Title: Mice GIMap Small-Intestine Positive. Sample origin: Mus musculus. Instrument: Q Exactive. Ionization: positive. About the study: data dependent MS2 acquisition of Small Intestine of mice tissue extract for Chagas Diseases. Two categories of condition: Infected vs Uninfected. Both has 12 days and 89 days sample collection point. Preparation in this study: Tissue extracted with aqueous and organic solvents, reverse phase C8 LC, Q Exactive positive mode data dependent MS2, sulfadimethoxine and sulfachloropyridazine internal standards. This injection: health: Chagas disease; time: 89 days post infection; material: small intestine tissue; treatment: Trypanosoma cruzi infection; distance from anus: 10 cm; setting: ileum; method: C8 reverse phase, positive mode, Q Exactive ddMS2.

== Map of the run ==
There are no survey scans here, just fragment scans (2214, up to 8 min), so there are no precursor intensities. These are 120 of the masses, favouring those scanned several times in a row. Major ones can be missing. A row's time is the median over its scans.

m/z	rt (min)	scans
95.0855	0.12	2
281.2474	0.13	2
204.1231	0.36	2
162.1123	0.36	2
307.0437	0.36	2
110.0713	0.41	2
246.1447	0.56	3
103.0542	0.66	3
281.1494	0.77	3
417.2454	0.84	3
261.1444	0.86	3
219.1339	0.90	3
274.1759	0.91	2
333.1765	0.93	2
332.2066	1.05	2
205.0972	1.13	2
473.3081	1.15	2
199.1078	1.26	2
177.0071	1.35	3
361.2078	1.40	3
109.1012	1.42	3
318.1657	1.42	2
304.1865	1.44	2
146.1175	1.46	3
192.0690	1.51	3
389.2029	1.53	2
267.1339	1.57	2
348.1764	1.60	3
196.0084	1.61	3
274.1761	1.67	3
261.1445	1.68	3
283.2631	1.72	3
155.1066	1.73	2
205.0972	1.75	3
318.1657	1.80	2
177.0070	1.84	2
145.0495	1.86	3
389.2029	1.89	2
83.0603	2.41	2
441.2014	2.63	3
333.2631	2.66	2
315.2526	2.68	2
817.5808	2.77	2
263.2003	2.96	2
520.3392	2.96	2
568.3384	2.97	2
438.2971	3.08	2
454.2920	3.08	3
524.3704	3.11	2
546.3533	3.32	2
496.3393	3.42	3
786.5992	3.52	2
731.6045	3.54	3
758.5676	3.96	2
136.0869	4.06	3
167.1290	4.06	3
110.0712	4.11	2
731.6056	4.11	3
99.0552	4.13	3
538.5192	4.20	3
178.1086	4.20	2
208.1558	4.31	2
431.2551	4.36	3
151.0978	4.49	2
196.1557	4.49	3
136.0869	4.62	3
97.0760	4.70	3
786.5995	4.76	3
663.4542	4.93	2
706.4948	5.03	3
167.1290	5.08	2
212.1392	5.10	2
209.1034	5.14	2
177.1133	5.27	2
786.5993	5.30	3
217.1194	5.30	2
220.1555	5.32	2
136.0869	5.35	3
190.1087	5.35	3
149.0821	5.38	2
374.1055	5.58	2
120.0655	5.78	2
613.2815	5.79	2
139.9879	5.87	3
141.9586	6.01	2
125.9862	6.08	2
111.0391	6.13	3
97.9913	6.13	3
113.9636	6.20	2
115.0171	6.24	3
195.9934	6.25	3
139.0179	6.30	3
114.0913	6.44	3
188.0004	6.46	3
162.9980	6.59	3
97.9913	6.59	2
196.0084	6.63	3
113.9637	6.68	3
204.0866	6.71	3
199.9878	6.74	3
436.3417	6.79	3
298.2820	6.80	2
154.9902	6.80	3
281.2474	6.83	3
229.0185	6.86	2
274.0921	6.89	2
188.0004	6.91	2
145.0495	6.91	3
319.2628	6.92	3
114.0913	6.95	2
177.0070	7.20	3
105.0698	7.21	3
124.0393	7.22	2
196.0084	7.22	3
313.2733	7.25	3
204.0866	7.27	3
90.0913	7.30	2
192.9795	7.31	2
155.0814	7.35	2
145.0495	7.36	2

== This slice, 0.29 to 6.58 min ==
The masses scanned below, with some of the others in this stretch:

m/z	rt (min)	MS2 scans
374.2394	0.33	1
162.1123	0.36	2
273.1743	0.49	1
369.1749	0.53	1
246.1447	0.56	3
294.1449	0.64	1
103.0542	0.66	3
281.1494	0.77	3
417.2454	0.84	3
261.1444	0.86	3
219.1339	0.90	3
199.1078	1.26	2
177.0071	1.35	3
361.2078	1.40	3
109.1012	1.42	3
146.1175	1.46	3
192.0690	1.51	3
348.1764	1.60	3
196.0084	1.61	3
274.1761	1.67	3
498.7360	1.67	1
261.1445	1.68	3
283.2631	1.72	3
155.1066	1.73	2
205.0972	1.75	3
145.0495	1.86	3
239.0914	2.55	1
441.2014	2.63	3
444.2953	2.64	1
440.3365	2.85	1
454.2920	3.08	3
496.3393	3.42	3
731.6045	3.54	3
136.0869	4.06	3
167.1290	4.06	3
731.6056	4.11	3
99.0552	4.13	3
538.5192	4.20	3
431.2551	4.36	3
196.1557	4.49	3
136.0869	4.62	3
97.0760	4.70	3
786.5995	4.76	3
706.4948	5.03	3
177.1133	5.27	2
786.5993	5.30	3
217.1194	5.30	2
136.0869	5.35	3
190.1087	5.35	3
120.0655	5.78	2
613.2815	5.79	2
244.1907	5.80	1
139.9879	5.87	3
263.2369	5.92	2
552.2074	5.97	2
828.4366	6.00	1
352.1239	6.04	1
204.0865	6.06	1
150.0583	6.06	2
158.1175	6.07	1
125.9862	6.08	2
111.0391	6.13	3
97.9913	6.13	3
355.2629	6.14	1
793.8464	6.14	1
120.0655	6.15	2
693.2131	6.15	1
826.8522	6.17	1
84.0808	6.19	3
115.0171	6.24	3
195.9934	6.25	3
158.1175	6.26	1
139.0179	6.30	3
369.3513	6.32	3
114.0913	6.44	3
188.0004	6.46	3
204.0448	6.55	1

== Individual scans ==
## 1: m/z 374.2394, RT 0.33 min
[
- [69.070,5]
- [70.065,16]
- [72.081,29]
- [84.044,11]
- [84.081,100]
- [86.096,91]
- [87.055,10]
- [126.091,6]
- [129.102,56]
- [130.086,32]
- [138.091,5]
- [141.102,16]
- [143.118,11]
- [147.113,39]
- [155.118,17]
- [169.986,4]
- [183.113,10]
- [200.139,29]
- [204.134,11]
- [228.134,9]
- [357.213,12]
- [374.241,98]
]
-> [M+H]+ of C16H31N5O5; a weak lead is asparagylleucyllysine, CC(C)CC(NC(=O)C(N)CC(N)=O)C(=O)NC(CCCCN)C(=O)O or something close to it. Likely class: Polypeptides.
Assigned peaks:
69.070: C5H9+
70.065: C4H8N+
72.081: C4H10N+
84.044: C4H6NO+
84.081: C5H10N+
86.096: C5H12N+
87.055: C3H7N2O+
126.091: C7H12NO+
129.102: C6H13N2O+
130.086: C6H12NO2+
138.091: C8H12NO+
141.102: C7H13N2O+
143.118: C7H15N2O+
147.113: C6H15N2O2+
155.118: C8H15N2O+
183.113: C9H15N2O2+
200.139: C9H18N3O2+
204.134: C8H18N3O3+
228.134: C10H18N3O3+
357.213: C16H29N4O5+ (loss of NH3)
374.241: precursor
Structure candidates for C16H31N5O5 [M+H]+, most likely first:
asparagylleucyllysine, CC(C)CC(NC(=O)C(N)CC(N)=O)C(=O)NC(CCCCN)C(=O)O 21%
asparagylisoleucyllysine, CCC(C)C(NC(=O)C(N)CC(N)=O)C(=O)NC(CCCCN)C(=O)O 7%
other 72%

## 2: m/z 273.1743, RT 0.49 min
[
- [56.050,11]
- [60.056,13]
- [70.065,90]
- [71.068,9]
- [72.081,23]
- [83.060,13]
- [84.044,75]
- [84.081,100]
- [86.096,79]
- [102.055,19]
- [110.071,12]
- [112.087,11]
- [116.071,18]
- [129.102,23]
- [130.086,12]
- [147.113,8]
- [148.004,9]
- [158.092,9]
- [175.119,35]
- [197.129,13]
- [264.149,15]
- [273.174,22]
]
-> Candidate ion formulas, none certain: C12H25N4OS+ 0.24. Small ions: 129.102 C6H13N2O+, 112.087 C5H10N3+, 110.071 C5H8N3+, 86.096 C5H12N+, 84.081 C5H10N+, 84.044 C4H6NO+, 83.060 C4H7N2+, 72.081 C4H10N+, 70.065 C4H8N+, 56.050 C3H6N+. Possible markers: 86.096 (leucine or isoleucine immonium), 84.081 (lysine or pipecolate immonium), 84.044 (glutamate or glutamine fragment).

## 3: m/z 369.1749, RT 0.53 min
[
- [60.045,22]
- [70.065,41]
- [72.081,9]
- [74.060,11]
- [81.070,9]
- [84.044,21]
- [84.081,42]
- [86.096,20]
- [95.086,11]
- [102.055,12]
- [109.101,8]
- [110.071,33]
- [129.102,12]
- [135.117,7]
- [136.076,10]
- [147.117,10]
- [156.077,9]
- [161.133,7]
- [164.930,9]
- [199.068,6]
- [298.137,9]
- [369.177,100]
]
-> Small ions: 161.133 C12H17+, 156.077 C6H10N3O2+, 147.117 C11H15+, 136.076 C8H10NO+, 135.117 C10H15+, 129.102 C6H13N2O+, 110.071 C5H8N3+, 109.101 C8H13+, 102.055 C4H8NO2+, 95.086 C7H11+, 86.096 C5H12N+, 84.081 C5H10N+, 84.044 C4H6NO+, 81.070 C6H9+, 74.060 C3H8NO+, 72.081 C4H10N+, 70.065 C4H8N+, 60.045 C2H6NO+. Possible markers: 136.076 (tyrosine immonium), 110.071 (histidine immonium), 86.096 (leucine or isoleucine immonium).

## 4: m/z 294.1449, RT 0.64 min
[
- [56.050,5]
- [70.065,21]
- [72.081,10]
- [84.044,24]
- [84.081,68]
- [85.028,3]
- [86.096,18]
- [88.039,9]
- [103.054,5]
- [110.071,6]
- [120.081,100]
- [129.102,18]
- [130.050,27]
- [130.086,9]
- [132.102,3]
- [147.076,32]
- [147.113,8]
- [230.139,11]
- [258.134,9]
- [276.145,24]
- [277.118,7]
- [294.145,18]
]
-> [M+H]+ of C14H19N3O4; probably Phe-Gln, NC(=O)CCC(NC(=O)C(N)Cc1ccccc1)C(=O)O or a near isomer. Likely class: Carboxylic acids and derivatives.
Assigned peaks:
56.050: C3H6N+
70.065: C4H8N+
72.081: C4H10N+
84.044: C4H6NO+
84.081: C5H10N+
86.096: C5H12N+
88.039: C3H6NO2+
103.054: C8H7+
110.071: C5H8N3+
120.081: C8H10N+
129.102: C6H13N2O+
130.050: C5H8NO3+
130.086: C6H12NO2+
147.076: C5H11N2O3+
147.113: C6H15N2O2+
277.118: C14H17N2O4+ (loss of NH3)
294.145: precursor

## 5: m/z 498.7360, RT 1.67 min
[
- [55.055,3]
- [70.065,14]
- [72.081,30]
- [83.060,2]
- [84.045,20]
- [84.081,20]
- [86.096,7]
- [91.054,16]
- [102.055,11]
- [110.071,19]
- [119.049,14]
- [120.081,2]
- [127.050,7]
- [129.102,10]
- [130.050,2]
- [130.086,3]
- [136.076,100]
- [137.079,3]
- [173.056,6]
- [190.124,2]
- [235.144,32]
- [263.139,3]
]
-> Small ions: 173.056 C6H9N2O4+, 136.076 C8H10NO+, 129.102 C6H13N2O+, 127.050 C5H7N2O2+, 110.071 C5H8N3+, 102.055 C4H8NO2+, 91.054 C7H7+, 86.096 C5H12N+, 84.081 C5H10N+, 84.045 C4H6NO+, 72.081 C4H10N+, 70.065 C4H8N+. Possible markers: 136.076 (tyrosine immonium), 110.071 (histidine immonium), 91.054 (benzyl or tropylium).

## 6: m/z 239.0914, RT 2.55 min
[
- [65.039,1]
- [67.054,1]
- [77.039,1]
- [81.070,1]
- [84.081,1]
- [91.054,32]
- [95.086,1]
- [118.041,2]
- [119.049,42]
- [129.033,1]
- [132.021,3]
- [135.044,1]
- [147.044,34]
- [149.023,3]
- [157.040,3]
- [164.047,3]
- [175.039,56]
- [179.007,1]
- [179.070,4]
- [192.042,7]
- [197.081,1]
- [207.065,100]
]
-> Likely Methyl sinapate, COC(=O)C=Cc1cc(OC)c(O)c(OC)c1 (C12H14O5, [M+H]+). Likely class: Cinnamic acids and derivatives.
Assigned peaks:
91.054: C7H7+ benzyl/tropylium
119.049: C8H7O+
147.044: C9H7O2+ coumaroyl acylium
175.039: C10H7O3+
207.065: C11H11O4+ (loss of CH4O)
Structure candidates for C12H14O5 [M+H]+, most likely first:
Methyl sinapate, COC(=O)C=Cc1cc(OC)c(O)c(OC)c1 75%
methyl 5-hydroxy-4-methoxy-2-(1-methoxyethenyl)benzoate, C=C(OC)c1cc(OC)c(O)cc1C(=O)OC 7%
other 18%

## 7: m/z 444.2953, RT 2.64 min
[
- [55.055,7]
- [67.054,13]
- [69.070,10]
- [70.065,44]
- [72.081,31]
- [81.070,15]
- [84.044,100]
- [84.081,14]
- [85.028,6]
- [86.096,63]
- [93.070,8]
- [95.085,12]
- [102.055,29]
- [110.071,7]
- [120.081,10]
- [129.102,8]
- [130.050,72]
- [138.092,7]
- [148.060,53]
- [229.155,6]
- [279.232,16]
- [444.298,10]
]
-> [M+H]+ of C23H41NO7; a weak lead is 2-(17-carboxyheptadecanoylamino)pentanedioic acid, O=C(O)CCCCCCCCCCCCCCCCC(=O)NC(CCC(=O)O)C(=O)O or something close to it. Likely class: Carboxylic acids and derivatives.
Assigned peaks:
55.055: C4H7+
67.054: C5H7+
69.070: C5H9+
70.065: C4H8N+
72.081: C4H10N+
81.070: C6H9+
84.044: C4H6NO+
84.081: C5H10N+
85.028: C4H5O2+
86.096: C5H12N+
93.070: C7H9+
95.085: C7H11+
102.055: C4H8NO2+
120.081: C8H10N+
130.050: C5H8NO3+
138.092: C8H12NO+
148.060: C5H10NO4+
279.232: C18H31O2+
444.298: precursor

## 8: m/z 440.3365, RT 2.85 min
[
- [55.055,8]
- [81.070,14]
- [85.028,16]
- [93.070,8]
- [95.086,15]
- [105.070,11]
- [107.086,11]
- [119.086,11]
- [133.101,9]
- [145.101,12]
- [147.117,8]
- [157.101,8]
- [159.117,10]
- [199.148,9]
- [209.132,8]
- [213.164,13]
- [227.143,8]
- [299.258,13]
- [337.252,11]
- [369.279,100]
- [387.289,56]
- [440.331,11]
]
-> Likely formula C25H42O5 ([M+NH4]+, ion C25H46NO5+). Likely class: Steroids and steroid derivatives.
Assigned peaks:
55.055: C4H7+
81.070: C6H9+
85.028: C4H5O2+
93.070: C7H9+
95.086: C7H11+
105.070: C8H9+
107.086: C8H11+
119.086: C9H11+
133.101: C10H13+
145.101: C11H13+
147.117: C11H15+
157.101: C12H13+
159.117: C12H15+
199.148: C15H19+
209.132: C16H17+
213.164: C16H21+
227.143: C16H19O+
299.258: C18H35O3+
337.252: C24H33O+
369.279: C25H37O2+
387.289: C25H39O3+ (loss of 2 H2O + NH3)
Structure candidates for C25H42O5 [M+NH4]+, most likely first:
CC(CC(C)C1CCC2C3C(O)CC4CC(O)CCC4(C)C3CC(O)C12C)C(=O)O 8%
Cholic Acid, Methyl Ester, COC(=O)CCC(C)C1CCC2C3C(O)CC4CC(O)CCC4(C)C3CC(O)C12C 5%
Homocholic acid, CC(CCCC(=O)O)C1CCC2C3C(O)CC4CC(O)CCC4(C)C3CC(O)C12C 4%
other 83%

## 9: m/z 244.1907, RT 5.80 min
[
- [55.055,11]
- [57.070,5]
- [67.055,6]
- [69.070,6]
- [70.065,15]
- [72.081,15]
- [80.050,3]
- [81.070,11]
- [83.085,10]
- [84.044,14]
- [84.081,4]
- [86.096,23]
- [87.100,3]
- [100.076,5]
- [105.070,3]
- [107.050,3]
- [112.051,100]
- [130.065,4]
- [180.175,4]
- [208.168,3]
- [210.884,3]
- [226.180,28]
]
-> Likely formula C13H25NO3 ([M+H]+, ion C13H26NO3+).
Assigned peaks:
55.055: C4H7+
57.070: C4H9+
67.055: C5H7+
69.070: C5H9+
70.065: C4H8N+
72.081: C4H10N+
81.070: C6H9+
83.085: C6H11+
84.044: C4H6NO+
86.096: C5H12N+
100.076: C5H10NO+
226.180: C13H24NO2+ (loss of H2O)

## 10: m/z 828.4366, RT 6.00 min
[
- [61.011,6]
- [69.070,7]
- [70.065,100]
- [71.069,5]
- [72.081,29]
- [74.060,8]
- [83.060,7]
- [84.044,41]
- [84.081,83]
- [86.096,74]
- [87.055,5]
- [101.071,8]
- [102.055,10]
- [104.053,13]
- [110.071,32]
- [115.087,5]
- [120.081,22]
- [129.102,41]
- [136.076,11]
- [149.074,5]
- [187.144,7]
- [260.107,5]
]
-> Small ions: 136.076 C8H10NO+, 129.102 C6H13N2O+, 120.081 C8H10N+, 110.071 C5H8N3+, 102.055 C4H8NO2+, 101.071 C4H9N2O+, 87.055 C3H7N2O+, 86.096 C5H12N+, 84.081 C5H10N+, 84.044 C4H6NO+, 83.060 C4H7N2+, 74.060 C3H8NO+, 72.081 C4H10N+, 70.065 C4H8N+, 69.070 C5H9+. Possible markers: 120.081 (phenylalanine immonium), 110.071 (histidine immonium), 86.096 (leucine or isoleucine immonium).

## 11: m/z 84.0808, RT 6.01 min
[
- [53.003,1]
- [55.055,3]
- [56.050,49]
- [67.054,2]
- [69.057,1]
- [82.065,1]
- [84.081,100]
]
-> Ion formula C5H10N+; adduct and structure open.
Assigned peaks:
55.055: C4H7+ (loss of CH3N)
56.050: C3H6N+ (loss of C2H4)
84.081: precursor

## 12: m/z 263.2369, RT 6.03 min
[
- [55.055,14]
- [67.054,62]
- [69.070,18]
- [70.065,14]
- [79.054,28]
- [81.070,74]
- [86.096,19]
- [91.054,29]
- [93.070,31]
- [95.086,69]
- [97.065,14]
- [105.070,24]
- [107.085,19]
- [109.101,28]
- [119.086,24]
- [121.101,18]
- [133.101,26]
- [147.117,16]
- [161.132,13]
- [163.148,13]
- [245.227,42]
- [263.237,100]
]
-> C18H32O2, seen as [M+H-H2O]+: FA 18:2. Compound class: fatty acid.
Assigned peaks:
55.055: C4H7+
67.054: C5H7+
69.070: C5H9+
79.054: C6H7+
81.070: C6H9+
91.054: C7H7+
93.070: C7H9+
95.086: C7H11+
97.065: C6H9O+
105.070: C8H9+
107.085: C8H11+
109.101: C8H13+
119.086: C9H11+
121.101: C9H13+
133.101: C10H13+
147.117: C11H15+
161.132: C12H17+
263.237: precursor

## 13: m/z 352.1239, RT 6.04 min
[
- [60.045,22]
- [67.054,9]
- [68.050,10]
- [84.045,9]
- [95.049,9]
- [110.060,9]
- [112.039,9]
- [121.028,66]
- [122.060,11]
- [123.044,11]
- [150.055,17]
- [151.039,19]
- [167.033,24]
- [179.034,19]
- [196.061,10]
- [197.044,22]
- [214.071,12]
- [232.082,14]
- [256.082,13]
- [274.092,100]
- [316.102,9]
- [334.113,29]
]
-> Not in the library, but it fragments like Aceneuramic acid (CC(=O)NC(C(O)CC(=O)C(=O)O)C(O)C(O)C(O)CO) offset by +42.0106 = +C2H2O. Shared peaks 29, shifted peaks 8. Likely C13H21NO10, observed as [M+H]+. The formula is firmer than the structure.
Assigned peaks:
60.045: C2H6NO+
67.054: C5H7+
68.050: C4H6N+
84.045: C4H6NO+
95.049: C6H7O+
110.060: C6H8NO+
112.039: C5H6NO2+
121.028: C7H5O2+
122.060: C7H8NO+
123.044: C7H7O2+
150.055: C8H8NO2+
151.039: C8H7O3+
167.033: C8H7O4+
179.034: C9H7O4+
214.071: C9H12NO5+
232.082: C9H14NO6+
256.082: C11H14NO6+
274.092: C11H16NO7+ (loss of C2H6O3)
316.102: C13H18NO8+ (loss of 2 H2O)
334.113: C13H20NO9+ (loss of H2O)

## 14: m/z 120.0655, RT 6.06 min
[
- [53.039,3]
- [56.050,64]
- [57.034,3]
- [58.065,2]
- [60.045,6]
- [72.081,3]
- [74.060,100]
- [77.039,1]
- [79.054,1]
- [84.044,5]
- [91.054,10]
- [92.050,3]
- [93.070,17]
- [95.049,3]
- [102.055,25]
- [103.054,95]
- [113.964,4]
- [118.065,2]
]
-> Likely formula C4H9NO3 ([M+H]+, ion C4H10NO3+). Likely class: Carboxylic acids and derivatives.
Assigned peaks:
56.050: C3H6N+ (loss of CH2O2 + H2O)
60.045: C2H6NO+ (loss of C2H4O2)
74.060: C3H8NO+ (loss of CH2O2)
84.044: C4H6NO+ (loss of 2 H2O)
102.055: C4H8NO2+ (loss of H2O)
Structure candidates for C4H9NO3 [M+H]+, most likely first:
threonine, CC(O)C(N)C(=O)O 30%
O=C(O)CNCCO 7%
other 63%

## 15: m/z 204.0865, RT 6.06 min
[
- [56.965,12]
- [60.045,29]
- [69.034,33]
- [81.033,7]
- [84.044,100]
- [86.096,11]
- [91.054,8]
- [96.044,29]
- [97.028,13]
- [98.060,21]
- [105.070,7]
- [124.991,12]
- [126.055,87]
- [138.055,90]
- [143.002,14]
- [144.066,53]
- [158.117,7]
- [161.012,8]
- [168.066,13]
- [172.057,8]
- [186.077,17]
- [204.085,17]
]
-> C8H15NO6, seen as [M+H-H2O]+. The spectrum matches N-acetylglucosamine, CC(O)=NC1C(O)OC(CO)C(O)C1O (MSI level 2). The isomer N-Acetyl-D-Mannosamine (CC(=O)NC(C=O)C(O)C(O)C(O)CO) fits about as well. (Organic oxygen compounds / Organooxygen compounds).
Assigned peaks:
60.045: C2H6NO+
69.034: C4H5O+
81.033: C5H5O+
84.044: C4H6NO+
96.044: C5H6NO+
97.028: C5H5O2+
98.060: C5H8NO+
126.055: C6H8NO2+ (loss of C2H6O3)
138.055: C7H8NO2+
144.066: C6H10NO3+ (loss of C2H4O2)
168.066: C8H10NO3+ (loss of 2 H2O)
186.077: C8H12NO4+ (loss of H2O)
204.085: precursor

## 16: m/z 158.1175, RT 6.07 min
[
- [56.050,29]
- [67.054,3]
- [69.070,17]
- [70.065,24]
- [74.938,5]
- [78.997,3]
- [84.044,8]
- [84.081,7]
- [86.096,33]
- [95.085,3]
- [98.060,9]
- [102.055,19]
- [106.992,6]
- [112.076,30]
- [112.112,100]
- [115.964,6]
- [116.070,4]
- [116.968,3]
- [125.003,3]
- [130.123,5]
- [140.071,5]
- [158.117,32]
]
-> Likely formula C8H15NO2 ([M+H]+, ion C8H16NO2+).
Assigned peaks:
56.050: C3H6N+
69.070: C5H9+ (loss of C3H7NO2)
70.065: C4H8N+ (loss of C4H8O2)
84.044: C4H6NO+ (loss of C4H10O)
84.081: C5H10N+ (loss of C3H6O2)
86.096: C5H12N+ (loss of C3H4O2)
98.060: C5H8NO+ (loss of C3H8O)
102.055: C4H8NO2+ (loss of C4H8)
112.076: C6H10NO+ (loss of C2H6O)
112.112: C7H14N+ (loss of CH2O2)
116.070: C5H10NO2+ (loss of C3H6)
130.123: C7H16NO+ (loss of CO)
158.117: precursor
Structure candidates for C8H15NO2 [M+H]+, most likely first:
2-(ethenylamino)-4-methylpentanoic acid, C=CNC(CC(C)C)C(=O)O 13%
2-methyl-4-(2-methylpropyl)-1,3-oxazolidin-5-one, CC(C)CC1NC(C)OC1=O 4%
other 83%

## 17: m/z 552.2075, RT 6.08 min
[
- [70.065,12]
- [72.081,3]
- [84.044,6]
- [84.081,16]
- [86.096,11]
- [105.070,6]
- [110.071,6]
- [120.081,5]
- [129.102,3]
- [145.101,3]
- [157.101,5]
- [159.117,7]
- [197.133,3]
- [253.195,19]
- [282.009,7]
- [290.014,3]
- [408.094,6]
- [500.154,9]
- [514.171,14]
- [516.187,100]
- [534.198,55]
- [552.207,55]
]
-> Formula only (level 4): ion C26H34NO12+; adduct uncertain.
Assigned peaks:
70.065: C4H8N+
84.044: C4H6NO+
84.081: C5H10N+
86.096: C5H12N+
105.070: C8H9+
120.081: C8H10N+
157.101: C12H13+
159.117: C12H15+
253.195: C19H25+
282.009: C7H8NO11+
408.094: C18H18NO10+
500.154: C25H26NO10+
516.187: C26H30NO10+ (loss of 2 H2O)
534.198: C26H32NO11+ (loss of H2O)
552.207: precursor

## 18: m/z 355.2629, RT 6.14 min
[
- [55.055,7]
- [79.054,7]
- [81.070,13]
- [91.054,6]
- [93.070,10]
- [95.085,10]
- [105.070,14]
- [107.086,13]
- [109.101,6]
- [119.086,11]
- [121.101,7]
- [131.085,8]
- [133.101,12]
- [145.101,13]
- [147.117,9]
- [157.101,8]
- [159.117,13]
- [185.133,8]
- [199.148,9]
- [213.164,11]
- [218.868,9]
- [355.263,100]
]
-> Ion formula C24H35O2+; adduct and structure open. Likely class: Steroids and steroid derivatives.
Assigned peaks:
55.055: C4H7+
79.054: C6H7+
81.070: C6H9+
91.054: C7H7+
93.070: C7H9+
95.085: C7H11+
105.070: C8H9+
107.086: C8H11+
109.101: C8H13+
119.086: C9H11+
121.101: C9H13+
131.085: C10H11+
133.101: C10H13+
145.101: C11H13+
147.117: C11H15+
157.101: C12H13+
159.117: C12H15+
185.133: C14H17+
199.148: C15H19+
213.164: C16H21+
355.263: precursor
Structure candidates for C24H38O4 [M+H-2H2O]+, most likely first:
Apocholic acid, CC(CCC(=O)O)C1CCC2=C3CCC4CC(O)CCC4(C)C3CC(O)C21C 33%
CC(CCC(=O)O)C1CCC2C3C(O)CC4CCC=CC4(C)C3CC(O)C12C 11%
other 56%

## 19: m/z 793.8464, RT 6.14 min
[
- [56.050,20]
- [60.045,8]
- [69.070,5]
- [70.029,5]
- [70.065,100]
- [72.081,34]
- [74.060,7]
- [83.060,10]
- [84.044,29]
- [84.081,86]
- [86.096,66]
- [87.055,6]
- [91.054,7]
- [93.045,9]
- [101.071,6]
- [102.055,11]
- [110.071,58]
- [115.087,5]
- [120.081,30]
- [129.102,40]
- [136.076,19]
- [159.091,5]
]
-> Small ions: 159.091 C10H11N2+, 136.076 C8H10NO+, 129.102 C6H13N2O+, 120.081 C8H10N+, 115.087 C5H11N2O+, 110.071 C5H8N3+, 102.055 C4H8NO2+, 101.071 C4H9N2O+, 93.045 C5H5N2+, 91.054 C7H7+, 87.055 C3H7N2O+, 86.096 C5H12N+, 84.081 C5H10N+, 84.044 C4H6NO+, 83.060 C4H7N2+, 74.060 C3H8NO+, 72.081 C4H10N+, 70.065 C4H8N+, 70.029 C3H4NO+, 60.045 C2H6NO+, 56.050 C3H6N+. Possible markers: 136.076 (tyrosine immonium), 120.081 (phenylalanine immonium), 110.071 (histidine immonium).

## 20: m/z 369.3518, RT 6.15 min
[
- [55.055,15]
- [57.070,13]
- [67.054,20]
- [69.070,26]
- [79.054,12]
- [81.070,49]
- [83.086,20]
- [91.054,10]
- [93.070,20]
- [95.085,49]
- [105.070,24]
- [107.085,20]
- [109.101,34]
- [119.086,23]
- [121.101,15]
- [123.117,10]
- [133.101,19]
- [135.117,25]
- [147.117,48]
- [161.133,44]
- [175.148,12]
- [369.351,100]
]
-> Ion formula C27H45+; adduct and structure open. Likely class: Steroids and steroid derivatives.
Assigned peaks:
55.055: C4H7+
57.070: C4H9+
67.054: C5H7+
69.070: C5H9+
79.054: C6H7+
81.070: C6H9+
83.086: C6H11+
91.054: C7H7+
93.070: C7H9+
95.085: C7H11+
105.070: C8H9+
107.085: C8H11+
109.101: C8H13+
119.086: C9H11+
121.101: C9H13+
123.117: C9H15+
133.101: C10H13+
135.117: C10H15+
147.117: C11H15+
161.133: C12H17+
175.148: C13H19+
369.351: precursor

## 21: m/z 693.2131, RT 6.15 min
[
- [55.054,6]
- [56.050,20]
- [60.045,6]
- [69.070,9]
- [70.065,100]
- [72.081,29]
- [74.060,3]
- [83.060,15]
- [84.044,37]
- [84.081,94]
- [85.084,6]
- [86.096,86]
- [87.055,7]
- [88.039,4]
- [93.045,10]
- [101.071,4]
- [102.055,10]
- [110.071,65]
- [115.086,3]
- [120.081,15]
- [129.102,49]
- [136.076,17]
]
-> Candidate ion formulas, none certain: C31H37N2O16+ 0.26. Small ions: 136.076 C8H10NO+, 129.102 C6H13N2O+, 120.081 C8H10N+, 110.071 C5H8N3+, 102.055 C4H8NO2+, 93.045 C5H5N2+, 87.055 C3H7N2O+, 86.096 C5H12N+, 84.081 C5H10N+, 84.044 C4H6NO+, 83.060 C4H7N2+, 72.081 C4H10N+, 70.065 C4H8N+, 69.070 C5H9+, 60.045 C2H6NO+, 56.050 C3H6N+, 55.054 C4H7+. Possible markers: 136.076 (tyrosine immonium), 110.071 (histidine immonium), 86.096 (leucine or isoleucine immonium).

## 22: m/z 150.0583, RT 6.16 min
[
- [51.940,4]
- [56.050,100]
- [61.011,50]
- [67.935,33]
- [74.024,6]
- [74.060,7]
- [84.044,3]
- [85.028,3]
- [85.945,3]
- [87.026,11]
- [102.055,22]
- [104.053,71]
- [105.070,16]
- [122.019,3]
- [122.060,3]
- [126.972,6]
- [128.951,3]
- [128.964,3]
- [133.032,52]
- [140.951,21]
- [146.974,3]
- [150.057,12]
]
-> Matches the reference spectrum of Methionine. Formula C5H11NO2S, ion [M+H]+, structure CSCCC(N)C(=O)O. (Organic acids and derivatives > Carboxylic acids and derivatives).
Assigned peaks:
56.050: C3H6N+ (loss of C2H6O2S)
61.011: C2H5S+ (loss of C3H7NO2)
74.024: C2H4NO2+ (loss of C3H8S)
74.060: C3H8NO+ (loss of C2H4OS)
84.044: C4H6NO+
85.028: C4H5O2+
87.026: C4H7S+ (loss of CH5NO2)
102.055: C4H8NO2+ (loss of CH4S)
104.053: C4H10NS+ (loss of CH2O2)
133.032: C5H9O2S+ (loss of NH3)
150.057: precursor

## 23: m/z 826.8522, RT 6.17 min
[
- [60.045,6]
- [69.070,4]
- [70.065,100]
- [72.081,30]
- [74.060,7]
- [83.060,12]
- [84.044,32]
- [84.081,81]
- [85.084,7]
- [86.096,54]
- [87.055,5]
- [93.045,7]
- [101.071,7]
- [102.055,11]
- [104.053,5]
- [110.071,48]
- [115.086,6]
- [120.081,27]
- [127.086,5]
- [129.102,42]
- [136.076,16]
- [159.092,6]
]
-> Small ions: 159.092 C10H11N2+, 136.076 C8H10NO+, 129.102 C6H13N2O+, 120.081 C8H10N+, 115.086 C5H11N2O+, 110.071 C5H8N3+, 102.055 C4H8NO2+, 101.071 C4H9N2O+, 93.045 C5H5N2+, 86.096 C5H12N+, 84.081 C5H10N+, 84.044 C4H6NO+, 83.060 C4H7N2+, 74.060 C3H8NO+, 72.081 C4H10N+, 70.065 C4H8N+, 60.045 C2H6NO+. Possible markers: 136.076 (tyrosine immonium), 120.081 (phenylalanine immonium), 110.071 (histidine immonium).

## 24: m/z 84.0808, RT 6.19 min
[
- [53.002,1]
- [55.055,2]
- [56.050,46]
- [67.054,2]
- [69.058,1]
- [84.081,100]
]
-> Ion formula C5H10N+; adduct and structure open.
Assigned peaks:
55.055: C4H7+ (loss of CH3N)
56.050: C3H6N+ (loss of C2H4)
67.054: C5H7+ (loss of NH3)
84.081: precursor

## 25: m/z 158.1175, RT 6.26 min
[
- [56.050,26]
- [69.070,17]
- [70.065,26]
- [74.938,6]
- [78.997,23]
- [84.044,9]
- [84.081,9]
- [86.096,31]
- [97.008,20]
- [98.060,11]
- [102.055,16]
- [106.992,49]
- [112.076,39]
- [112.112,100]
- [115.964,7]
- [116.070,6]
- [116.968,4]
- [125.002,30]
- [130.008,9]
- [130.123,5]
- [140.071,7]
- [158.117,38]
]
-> Ion formula C8H16NO2+; adduct and structure open.
Assigned peaks:
56.050: C3H6N+
69.070: C5H9+ (loss of C3H7NO2)
70.065: C4H8N+ (loss of C4H8O2)
84.044: C4H6NO+ (loss of C4H10O)
84.081: C5H10N+ (loss of C3H6O2)
86.096: C5H12N+ (loss of C3H4O2)
98.060: C5H8NO+ (loss of C3H8O)
102.055: C4H8NO2+ (loss of C4H8)
112.076: C6H10NO+ (loss of C2H6O)
112.112: C7H14N+ (loss of CH2O2)
116.070: C5H10NO2+ (loss of C3H6)
130.123: C7H16NO+ (loss of CO)
158.117: precursor

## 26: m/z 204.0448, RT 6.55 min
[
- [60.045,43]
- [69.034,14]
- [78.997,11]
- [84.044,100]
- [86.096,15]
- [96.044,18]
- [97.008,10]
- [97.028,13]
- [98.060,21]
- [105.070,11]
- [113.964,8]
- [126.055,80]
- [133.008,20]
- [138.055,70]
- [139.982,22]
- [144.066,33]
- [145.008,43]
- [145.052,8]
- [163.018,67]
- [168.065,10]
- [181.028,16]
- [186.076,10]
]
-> Small ions: 144.066 C6H10NO3+, 126.055 C6H8NO2+, 98.060 C5H8NO+, 97.028 C5H5O2+, 96.044 C5H6NO+, 84.044 C4H6NO+, 69.034 C4H5O+, 60.045 C2H6NO+. Possible markers: 84.044 (glutamate or glutamine fragment).

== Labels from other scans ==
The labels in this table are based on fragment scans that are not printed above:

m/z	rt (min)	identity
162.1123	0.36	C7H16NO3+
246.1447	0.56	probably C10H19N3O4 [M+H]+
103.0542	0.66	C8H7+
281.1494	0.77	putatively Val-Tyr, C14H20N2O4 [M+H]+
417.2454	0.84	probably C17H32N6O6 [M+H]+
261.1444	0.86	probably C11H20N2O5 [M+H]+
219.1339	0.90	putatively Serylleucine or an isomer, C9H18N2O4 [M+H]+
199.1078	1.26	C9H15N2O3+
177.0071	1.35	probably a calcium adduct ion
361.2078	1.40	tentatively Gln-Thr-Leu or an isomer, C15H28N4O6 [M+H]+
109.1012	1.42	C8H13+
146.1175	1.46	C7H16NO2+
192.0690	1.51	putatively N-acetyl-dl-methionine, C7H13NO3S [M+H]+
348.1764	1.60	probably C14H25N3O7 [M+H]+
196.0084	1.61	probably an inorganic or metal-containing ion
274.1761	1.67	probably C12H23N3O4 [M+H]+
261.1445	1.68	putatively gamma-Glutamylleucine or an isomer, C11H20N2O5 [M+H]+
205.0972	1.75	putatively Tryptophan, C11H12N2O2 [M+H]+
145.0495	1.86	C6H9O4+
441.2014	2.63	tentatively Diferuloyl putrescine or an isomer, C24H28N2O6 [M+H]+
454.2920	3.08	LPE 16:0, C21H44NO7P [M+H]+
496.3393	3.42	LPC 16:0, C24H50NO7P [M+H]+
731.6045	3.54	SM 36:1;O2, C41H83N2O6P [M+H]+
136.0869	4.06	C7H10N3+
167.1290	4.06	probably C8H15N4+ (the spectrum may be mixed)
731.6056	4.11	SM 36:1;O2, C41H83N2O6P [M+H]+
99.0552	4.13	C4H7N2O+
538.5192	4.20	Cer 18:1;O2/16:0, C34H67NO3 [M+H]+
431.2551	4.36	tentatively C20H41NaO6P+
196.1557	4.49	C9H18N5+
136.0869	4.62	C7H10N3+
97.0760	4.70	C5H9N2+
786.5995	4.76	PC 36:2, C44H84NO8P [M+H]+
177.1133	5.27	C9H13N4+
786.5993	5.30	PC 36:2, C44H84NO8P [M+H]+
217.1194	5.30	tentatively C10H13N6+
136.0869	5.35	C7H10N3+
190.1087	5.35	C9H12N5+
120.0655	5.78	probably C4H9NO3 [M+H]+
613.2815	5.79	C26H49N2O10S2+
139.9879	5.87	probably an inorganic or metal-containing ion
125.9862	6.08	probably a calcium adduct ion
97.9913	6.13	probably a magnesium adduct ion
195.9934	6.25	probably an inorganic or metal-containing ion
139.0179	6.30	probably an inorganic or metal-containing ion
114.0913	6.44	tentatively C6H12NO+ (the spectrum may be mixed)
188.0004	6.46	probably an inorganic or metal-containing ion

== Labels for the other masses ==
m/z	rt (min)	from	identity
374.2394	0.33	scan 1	tentatively asparagylleucyllysine or an isomer, C16H31N5O5 [M+H]+
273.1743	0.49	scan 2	not assigned
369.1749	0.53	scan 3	not assigned
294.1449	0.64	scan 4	likely Phe-Gln or an isomer, C14H19N3O4 [M+H]+
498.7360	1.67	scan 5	not assigned
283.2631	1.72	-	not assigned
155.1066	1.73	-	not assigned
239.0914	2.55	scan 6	likely Methyl sinapate, C12H14O5 [M+H]+
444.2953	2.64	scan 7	tentatively 2-(17-carboxyheptadecanoylamino)pentanedioic acid or an isomer, C23H41NO7 [M+H]+
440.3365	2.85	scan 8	probably C25H42O5 [M+NH4]+
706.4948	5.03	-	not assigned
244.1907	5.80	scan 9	probably C13H25NO3 [M+H]+
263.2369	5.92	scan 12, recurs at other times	putatively FA 18:2, C18H32O2 [M+H-H2O]+ (perhaps background, or a peak's tail)
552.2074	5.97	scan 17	C26H34NO12+
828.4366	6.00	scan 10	not assigned
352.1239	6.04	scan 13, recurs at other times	probably C13H21NO10 [M+H]+ (perhaps background, or a peak's tail)
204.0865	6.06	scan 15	putatively N-acetylglucosamine or an isomer, C8H15NO6 [M+H-H2O]+
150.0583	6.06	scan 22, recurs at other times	putatively Methionine, C5H11NO2S [M+H]+ (perhaps background, or a peak's tail)
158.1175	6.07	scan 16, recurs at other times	probably C8H15NO2 [M+H]+ (perhaps background, or a peak's tail)
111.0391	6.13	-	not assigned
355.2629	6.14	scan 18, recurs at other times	C24H35O2+ (perhaps background, or a peak's tail)
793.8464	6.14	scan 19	not assigned
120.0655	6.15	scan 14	probably C4H9NO3 [M+H]+
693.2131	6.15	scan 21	not assigned
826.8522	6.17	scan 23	not assigned
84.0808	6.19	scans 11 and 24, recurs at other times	C5H10N+ (perhaps background, or a peak's tail)
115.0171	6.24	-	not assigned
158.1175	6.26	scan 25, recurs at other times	C8H16NO2+ (perhaps background, or a peak's tail)
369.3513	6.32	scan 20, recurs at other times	C27H45+ (perhaps background, or a peak's tail)
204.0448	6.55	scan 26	not assigned